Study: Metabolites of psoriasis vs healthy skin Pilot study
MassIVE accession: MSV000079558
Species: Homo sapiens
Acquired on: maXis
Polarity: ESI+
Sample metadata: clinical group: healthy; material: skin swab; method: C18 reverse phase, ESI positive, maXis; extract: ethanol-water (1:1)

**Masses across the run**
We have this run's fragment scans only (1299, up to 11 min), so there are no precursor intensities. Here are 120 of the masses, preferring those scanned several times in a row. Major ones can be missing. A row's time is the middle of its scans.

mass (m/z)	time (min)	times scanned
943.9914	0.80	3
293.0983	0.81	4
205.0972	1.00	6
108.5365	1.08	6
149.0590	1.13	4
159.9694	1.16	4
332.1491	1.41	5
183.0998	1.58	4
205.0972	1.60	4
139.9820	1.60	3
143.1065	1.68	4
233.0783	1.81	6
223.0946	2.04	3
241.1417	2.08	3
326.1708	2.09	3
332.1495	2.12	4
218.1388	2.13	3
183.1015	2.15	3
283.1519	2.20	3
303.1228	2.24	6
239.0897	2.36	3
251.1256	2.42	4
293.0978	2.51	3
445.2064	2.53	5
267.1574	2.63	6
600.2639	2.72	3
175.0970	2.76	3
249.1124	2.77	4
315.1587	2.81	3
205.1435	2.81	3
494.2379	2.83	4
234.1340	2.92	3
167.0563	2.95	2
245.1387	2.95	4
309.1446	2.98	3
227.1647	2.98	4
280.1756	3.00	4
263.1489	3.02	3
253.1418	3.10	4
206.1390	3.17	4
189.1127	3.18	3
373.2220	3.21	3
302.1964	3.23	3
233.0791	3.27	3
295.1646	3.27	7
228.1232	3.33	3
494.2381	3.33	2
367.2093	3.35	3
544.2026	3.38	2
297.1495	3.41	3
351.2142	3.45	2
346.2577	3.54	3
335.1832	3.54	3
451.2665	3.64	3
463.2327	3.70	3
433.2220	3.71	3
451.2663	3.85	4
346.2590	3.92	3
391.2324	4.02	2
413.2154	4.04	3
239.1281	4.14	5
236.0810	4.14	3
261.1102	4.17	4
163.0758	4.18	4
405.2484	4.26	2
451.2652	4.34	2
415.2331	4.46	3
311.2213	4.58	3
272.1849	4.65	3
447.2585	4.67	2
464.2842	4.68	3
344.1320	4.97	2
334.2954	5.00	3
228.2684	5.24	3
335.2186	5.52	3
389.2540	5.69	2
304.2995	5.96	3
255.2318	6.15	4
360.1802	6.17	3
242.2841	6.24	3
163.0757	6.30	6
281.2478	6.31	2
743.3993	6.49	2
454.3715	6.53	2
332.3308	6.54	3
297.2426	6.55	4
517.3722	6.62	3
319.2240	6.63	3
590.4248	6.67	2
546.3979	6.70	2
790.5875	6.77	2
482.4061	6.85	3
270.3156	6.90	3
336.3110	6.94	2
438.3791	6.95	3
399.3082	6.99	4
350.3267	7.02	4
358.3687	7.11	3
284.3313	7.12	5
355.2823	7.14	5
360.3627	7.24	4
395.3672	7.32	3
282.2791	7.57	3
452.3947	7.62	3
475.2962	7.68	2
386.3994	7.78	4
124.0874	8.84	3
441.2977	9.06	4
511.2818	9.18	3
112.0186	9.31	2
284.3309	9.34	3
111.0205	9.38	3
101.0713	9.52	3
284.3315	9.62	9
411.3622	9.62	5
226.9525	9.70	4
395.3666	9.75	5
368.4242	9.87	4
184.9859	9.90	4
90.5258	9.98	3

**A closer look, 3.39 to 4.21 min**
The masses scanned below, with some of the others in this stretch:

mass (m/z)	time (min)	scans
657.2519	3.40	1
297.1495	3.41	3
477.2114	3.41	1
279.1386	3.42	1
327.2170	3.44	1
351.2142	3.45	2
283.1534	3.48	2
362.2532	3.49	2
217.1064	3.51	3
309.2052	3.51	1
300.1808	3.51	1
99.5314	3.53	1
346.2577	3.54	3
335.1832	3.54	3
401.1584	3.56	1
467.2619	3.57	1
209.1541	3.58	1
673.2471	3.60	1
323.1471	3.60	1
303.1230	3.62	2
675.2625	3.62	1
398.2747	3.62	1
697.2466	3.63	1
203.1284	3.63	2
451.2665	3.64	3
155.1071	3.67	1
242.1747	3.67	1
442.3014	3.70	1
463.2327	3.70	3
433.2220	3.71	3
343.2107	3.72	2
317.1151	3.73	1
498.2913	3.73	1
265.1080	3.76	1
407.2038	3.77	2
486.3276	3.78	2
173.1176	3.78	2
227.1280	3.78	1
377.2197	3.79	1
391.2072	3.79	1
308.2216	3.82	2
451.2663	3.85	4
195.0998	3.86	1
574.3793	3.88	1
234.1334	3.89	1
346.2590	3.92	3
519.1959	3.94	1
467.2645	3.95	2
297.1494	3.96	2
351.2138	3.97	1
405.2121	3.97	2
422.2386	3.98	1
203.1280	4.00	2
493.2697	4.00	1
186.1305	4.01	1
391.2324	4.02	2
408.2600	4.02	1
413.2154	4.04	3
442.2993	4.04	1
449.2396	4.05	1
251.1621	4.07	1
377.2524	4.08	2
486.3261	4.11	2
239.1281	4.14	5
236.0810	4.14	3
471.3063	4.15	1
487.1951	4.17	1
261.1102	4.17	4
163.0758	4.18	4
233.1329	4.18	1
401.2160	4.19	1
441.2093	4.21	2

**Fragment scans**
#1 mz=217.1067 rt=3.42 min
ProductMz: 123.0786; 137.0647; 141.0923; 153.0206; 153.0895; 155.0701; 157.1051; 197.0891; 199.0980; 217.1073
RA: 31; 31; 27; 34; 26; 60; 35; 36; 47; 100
Ion formula probably C9H14N4NaO+. This scan alone may not settle the call.

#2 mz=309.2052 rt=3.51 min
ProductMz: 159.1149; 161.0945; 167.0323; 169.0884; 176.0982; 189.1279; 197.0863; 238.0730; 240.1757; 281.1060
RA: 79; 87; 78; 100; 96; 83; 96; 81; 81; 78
Ion formula probably C18H29O4+. This scan alone may not settle the call. Some main peaks are unassigned, so the spectrum may be mixed.

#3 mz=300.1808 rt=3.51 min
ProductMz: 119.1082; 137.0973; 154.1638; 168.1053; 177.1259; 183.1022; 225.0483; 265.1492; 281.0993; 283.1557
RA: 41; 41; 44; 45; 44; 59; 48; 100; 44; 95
Ion formula probably C15H26NO5+. Some main peaks are unassigned, so the spectrum may be mixed.

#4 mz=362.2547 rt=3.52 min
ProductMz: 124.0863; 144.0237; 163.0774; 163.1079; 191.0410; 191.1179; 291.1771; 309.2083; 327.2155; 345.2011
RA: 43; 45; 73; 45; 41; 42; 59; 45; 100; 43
Ion formula probably C18H36NO6+. This scan alone may not settle the call. Some main peaks are unassigned, so the spectrum may be mixed.

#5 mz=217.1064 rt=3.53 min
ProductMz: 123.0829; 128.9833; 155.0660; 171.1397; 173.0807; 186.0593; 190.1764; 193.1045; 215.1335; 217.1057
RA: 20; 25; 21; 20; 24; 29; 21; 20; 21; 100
Ion formula probably C9H14N4NaO+. This scan alone may not settle the call. Some main peaks are unassigned, so the spectrum may be mixed.

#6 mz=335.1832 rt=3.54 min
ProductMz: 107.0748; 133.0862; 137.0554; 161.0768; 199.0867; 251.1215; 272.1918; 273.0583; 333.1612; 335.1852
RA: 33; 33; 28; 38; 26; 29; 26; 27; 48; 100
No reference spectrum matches. Formula: undetermined. Low-mass fragments fit 133.0862 C6H13O3+.

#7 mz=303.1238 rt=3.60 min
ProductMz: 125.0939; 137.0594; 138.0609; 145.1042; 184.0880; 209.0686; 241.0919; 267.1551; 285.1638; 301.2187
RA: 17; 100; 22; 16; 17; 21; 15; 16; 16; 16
Ion formula probably C17H19O5+. This scan alone may not settle the call. Some main peaks are unassigned, so the spectrum may be mixed.

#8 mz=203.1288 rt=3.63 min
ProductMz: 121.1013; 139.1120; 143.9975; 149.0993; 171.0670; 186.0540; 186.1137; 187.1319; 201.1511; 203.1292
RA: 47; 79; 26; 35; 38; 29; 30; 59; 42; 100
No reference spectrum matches. Formula: undetermined. Mass differences fit CH2O2 + H2O to 139.1120. Low-mass fragments fit 139.1120 C9H15O+.

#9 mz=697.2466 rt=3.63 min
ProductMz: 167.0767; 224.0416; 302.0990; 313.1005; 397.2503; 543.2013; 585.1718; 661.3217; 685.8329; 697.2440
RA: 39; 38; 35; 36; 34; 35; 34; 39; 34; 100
Ion formula probably C34H42NaO14+. This ion alone may not settle the call.

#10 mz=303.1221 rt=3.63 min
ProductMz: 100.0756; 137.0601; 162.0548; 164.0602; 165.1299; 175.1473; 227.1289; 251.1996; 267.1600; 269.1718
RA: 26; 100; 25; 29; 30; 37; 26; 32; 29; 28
Ion formula probably C17H19O5+. This scan alone may not settle the call. Some main peaks are unassigned, so the spectrum may be mixed.

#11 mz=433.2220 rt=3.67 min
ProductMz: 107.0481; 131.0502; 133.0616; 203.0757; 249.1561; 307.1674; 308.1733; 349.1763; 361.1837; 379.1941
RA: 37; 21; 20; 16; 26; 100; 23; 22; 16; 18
Ion formula probably C24H33O7+. This scan alone may not settle the call.

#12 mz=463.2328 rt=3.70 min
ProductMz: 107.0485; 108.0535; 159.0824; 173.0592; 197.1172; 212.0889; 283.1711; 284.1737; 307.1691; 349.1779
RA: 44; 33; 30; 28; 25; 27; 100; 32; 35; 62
C25H35O8+; most likely C25H34O8 as [M+H]+. No structure assigned.

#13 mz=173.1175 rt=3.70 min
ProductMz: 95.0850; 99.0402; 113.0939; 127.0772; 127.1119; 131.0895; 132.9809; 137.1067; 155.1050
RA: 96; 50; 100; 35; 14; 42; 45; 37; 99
C9H17O3+; most likely C9H16O3 as [M+H]+. No structure assigned.

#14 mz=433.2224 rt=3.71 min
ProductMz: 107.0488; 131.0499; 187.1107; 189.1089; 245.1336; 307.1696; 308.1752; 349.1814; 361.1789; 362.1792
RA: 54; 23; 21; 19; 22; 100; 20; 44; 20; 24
Composition C24H33O7+; not identified further.

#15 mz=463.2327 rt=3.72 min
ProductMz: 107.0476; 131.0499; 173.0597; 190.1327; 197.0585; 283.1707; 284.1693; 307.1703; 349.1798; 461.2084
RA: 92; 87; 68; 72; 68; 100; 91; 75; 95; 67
Composition C25H35O8+; not identified further. This scan alone may not settle the call.

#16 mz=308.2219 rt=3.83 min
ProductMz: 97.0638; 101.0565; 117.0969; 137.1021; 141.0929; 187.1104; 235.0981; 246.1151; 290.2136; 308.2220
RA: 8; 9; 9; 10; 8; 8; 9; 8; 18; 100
Ion formula probably C18H30NO3+. This scan alone may not settle the call.

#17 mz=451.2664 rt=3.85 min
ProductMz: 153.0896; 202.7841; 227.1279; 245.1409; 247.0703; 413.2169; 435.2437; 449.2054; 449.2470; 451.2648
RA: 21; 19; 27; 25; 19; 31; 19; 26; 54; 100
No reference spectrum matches. Formula: undetermined.

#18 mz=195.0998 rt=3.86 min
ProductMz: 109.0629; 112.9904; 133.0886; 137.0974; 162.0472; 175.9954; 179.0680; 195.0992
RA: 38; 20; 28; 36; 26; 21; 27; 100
Comes out with scan 13, and together they fit one molecule, C9H16O3, as [M+H]+ there and [M+Na]+ here. So this ion is probably C9H16NaO3+.

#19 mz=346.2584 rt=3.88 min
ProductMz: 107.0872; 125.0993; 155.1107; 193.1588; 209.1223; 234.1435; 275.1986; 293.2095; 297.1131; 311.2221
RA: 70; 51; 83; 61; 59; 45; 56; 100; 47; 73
Ion formula probably C18H36NO5+. This scan alone may not settle the call. Some main peaks are unassigned, so the spectrum may be mixed.

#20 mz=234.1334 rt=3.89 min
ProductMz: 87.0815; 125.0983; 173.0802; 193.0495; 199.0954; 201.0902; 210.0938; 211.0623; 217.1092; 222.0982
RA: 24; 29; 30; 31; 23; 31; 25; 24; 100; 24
Composition C10H20NO5+; not identified further. This scan alone may not settle the call. Some main peaks are unassigned, so the spectrum may be mixed.

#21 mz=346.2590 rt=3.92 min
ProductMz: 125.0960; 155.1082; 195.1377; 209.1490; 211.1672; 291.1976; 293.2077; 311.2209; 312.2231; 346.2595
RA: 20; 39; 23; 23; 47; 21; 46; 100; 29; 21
Ion formula probably C18H36NO5+. Some main peaks are unassigned, so the spectrum may be mixed.

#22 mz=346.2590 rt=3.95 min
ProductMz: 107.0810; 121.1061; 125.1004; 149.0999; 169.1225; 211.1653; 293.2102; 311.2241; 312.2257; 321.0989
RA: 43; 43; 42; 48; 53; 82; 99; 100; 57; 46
Ion formula probably C18H36NO5+. Some main peaks are unassigned, so the spectrum may be mixed.

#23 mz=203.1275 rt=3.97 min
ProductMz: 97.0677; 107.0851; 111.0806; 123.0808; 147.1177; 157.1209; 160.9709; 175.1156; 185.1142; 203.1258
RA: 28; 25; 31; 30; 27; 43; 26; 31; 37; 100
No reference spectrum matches. Formula: undetermined. Mass differences fit CH2O2 to 157.1209. Low-mass fragments fit 111.0806 C7H11O+.

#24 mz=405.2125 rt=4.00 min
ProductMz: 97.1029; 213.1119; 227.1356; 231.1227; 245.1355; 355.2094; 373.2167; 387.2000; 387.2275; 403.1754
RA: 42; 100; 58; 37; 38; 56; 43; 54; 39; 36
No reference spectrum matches. Formula: undetermined.

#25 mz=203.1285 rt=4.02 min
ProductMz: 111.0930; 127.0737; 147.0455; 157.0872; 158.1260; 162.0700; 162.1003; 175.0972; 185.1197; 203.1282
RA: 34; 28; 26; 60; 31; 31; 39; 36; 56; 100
Composition C10H19O4+; not identified further. This scan alone may not settle the call.

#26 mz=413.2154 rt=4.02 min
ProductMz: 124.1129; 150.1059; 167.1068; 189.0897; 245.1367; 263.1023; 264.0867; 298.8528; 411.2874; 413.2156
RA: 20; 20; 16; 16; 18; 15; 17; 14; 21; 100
Composition C19H34NaO8+; not identified further. This ion alone may not settle the call.

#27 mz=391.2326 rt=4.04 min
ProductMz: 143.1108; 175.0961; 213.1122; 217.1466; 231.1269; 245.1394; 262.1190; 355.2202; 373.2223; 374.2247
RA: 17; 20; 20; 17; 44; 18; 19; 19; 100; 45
Composition C19H35O8+; not identified further. This scan alone may not settle the call. Some main peaks are unassigned, so the spectrum may be mixed.

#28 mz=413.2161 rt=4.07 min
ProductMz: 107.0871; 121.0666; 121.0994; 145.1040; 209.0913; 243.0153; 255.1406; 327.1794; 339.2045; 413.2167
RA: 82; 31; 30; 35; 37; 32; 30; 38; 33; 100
Ion formula probably C19H34NaO8+. This ion alone may not settle the call. Some main peaks are unassigned, so the spectrum may be mixed.

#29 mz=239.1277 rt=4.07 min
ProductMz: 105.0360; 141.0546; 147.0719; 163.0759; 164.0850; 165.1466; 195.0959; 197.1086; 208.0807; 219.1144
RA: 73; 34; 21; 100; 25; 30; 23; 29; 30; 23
Ion formula probably C13H19O4+. Some main peaks are unassigned, so the spectrum may be mixed.

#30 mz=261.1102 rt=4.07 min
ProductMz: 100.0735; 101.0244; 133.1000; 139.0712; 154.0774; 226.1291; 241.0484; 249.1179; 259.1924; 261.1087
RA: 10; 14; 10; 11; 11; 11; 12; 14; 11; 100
Ion formula probably C13H18NaO4+. This scan alone may not settle the call.

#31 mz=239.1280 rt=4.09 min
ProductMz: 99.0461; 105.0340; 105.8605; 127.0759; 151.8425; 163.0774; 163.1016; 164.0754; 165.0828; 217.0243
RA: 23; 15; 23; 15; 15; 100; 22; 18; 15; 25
Composition C13H19O4+; not identified further. This scan alone may not settle the call. Some main peaks are unassigned, so the spectrum may be mixed.

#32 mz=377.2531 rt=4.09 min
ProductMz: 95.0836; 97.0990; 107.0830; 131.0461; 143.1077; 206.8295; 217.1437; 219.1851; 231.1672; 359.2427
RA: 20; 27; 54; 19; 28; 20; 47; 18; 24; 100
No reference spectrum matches. Formula: undetermined. Mass differences fit H2O to 359.2427.

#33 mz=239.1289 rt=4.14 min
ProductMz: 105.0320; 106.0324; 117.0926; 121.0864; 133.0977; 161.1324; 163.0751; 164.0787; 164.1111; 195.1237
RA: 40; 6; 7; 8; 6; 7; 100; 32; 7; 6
C13H19O4+; most likely C13H18O4 as [M+H]+. No structure assigned. Likely class: Benzene and substituted derivatives. This scan alone may not settle the call.
Chance of each structure for C13H18O4 [M+H]+:
1-(2-hydroxypropoxy)propan-2-yl benzoate, CC(O)COCC(C)OC(=O)c1ccccc1 (17%)
1-(1-hydroxypropan-2-yloxy)propan-2-yl benzoate, CC(CO)OCC(C)OC(=O)c1ccccc1 (8%)
2-(2-hydroxypropoxy)propyl benzoate, CC(O)COC(C)COC(=O)c1ccccc1 (8%)
3-(3-hydroxypropoxy)propyl benzoate, O=C(OCCCOCCCO)c1ccccc1 (5%)
2-(1-hydroxypropan-2-yloxy)propyl benzoate, CC(CO)OC(C)COC(=O)c1ccccc1 (4%)
none of these (58%)
Peaks:
m/z 163.0751 C10H11O2+ loss of C3H8O2
m/z 161.1324 C12H17+ loss of CH2O4
m/z 121.0864 C5H13O3+

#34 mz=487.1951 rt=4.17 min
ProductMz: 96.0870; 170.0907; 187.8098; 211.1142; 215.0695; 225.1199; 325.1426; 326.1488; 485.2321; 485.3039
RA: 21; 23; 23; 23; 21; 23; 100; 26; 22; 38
Ion formula probably C24H32NaO9+. Some main peaks are unassigned, so the spectrum may be mixed.

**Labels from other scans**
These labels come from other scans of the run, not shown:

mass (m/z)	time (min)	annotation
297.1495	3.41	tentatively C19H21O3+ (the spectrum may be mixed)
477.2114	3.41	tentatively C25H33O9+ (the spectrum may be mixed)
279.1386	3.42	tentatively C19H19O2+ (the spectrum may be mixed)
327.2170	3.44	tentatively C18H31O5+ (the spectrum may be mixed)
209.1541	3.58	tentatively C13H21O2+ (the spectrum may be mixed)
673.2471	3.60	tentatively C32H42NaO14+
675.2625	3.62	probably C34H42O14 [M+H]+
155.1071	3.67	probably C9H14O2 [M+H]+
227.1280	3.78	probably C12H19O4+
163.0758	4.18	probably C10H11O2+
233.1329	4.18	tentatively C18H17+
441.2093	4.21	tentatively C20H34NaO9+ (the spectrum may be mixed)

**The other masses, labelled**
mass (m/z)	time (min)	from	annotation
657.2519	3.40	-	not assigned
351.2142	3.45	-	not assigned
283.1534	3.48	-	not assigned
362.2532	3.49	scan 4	tentatively C18H36NO6+ (the spectrum may be mixed)
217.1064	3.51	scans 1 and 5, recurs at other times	tentatively C9H14N4NaO+ (perhaps background, or a peak's tail)
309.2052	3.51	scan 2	tentatively C18H29O4+ (the spectrum may be mixed)
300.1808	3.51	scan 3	tentatively C15H26NO5+ (the spectrum may be mixed)
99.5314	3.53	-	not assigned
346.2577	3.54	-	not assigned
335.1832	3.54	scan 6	not assigned
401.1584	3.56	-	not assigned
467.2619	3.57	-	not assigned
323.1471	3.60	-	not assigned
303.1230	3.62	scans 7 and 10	tentatively C17H19O5+ (the spectrum may be mixed)
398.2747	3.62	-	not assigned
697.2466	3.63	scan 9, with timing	probably [M+Na]+ of the molecule that gives 675.2625 (C34H42O14)
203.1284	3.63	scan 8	not assigned
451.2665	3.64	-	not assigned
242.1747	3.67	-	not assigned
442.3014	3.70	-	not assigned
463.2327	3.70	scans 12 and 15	probably C25H34O8 [M+H]+
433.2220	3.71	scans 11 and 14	tentatively C24H33O7+
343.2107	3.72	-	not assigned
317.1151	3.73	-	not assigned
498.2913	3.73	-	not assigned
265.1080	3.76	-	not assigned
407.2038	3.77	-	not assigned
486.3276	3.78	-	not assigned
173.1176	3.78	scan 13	probably C9H16O3 [M+H]+
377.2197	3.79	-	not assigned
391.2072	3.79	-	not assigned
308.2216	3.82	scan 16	tentatively C18H30NO3+
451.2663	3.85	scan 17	not assigned
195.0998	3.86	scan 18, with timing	probably [M+Na]+ of the molecule that gives 173.1176 (C9H16O3)
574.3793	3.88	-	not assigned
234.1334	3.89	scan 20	probably C10H20NO5+ (the spectrum may be mixed)
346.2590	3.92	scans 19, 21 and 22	tentatively C18H36NO5+ (the spectrum may be mixed)
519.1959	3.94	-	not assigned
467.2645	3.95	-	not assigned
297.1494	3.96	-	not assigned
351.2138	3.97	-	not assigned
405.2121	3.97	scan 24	not assigned
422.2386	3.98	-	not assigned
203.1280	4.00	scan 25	probably C10H19O4+
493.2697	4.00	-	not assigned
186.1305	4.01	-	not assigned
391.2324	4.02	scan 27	probably C19H35O8+ (the spectrum may be mixed)
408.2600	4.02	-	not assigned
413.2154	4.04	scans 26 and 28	probably C19H34NaO8+
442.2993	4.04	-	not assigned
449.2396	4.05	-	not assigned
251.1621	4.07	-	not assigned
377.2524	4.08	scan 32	not assigned
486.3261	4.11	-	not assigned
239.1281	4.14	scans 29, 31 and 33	probably C13H18O4 [M+H]+
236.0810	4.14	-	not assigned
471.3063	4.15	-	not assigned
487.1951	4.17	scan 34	tentatively C24H32NaO9+ (the spectrum may be mixed)
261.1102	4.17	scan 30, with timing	probably [M+Na]+ of the molecule that gives 239.1281 (C13H18O4)
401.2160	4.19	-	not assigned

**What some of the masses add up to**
- At 3.62 min, 2 masses probably come from one molecule, C34H42O14: 675.2625 [M+H]+ and 697.2466 [M+Na]+.
- At 3.78 min, 2 masses probably come from one molecule, C9H16O3: 173.1176 [M+H]+ and 195.0998 [M+Na]+.
- At 4.14 min, 2 masses probably come from one molecule, C13H18O4: 239.1281 [M+H]+ and 261.1102 [M+Na]+.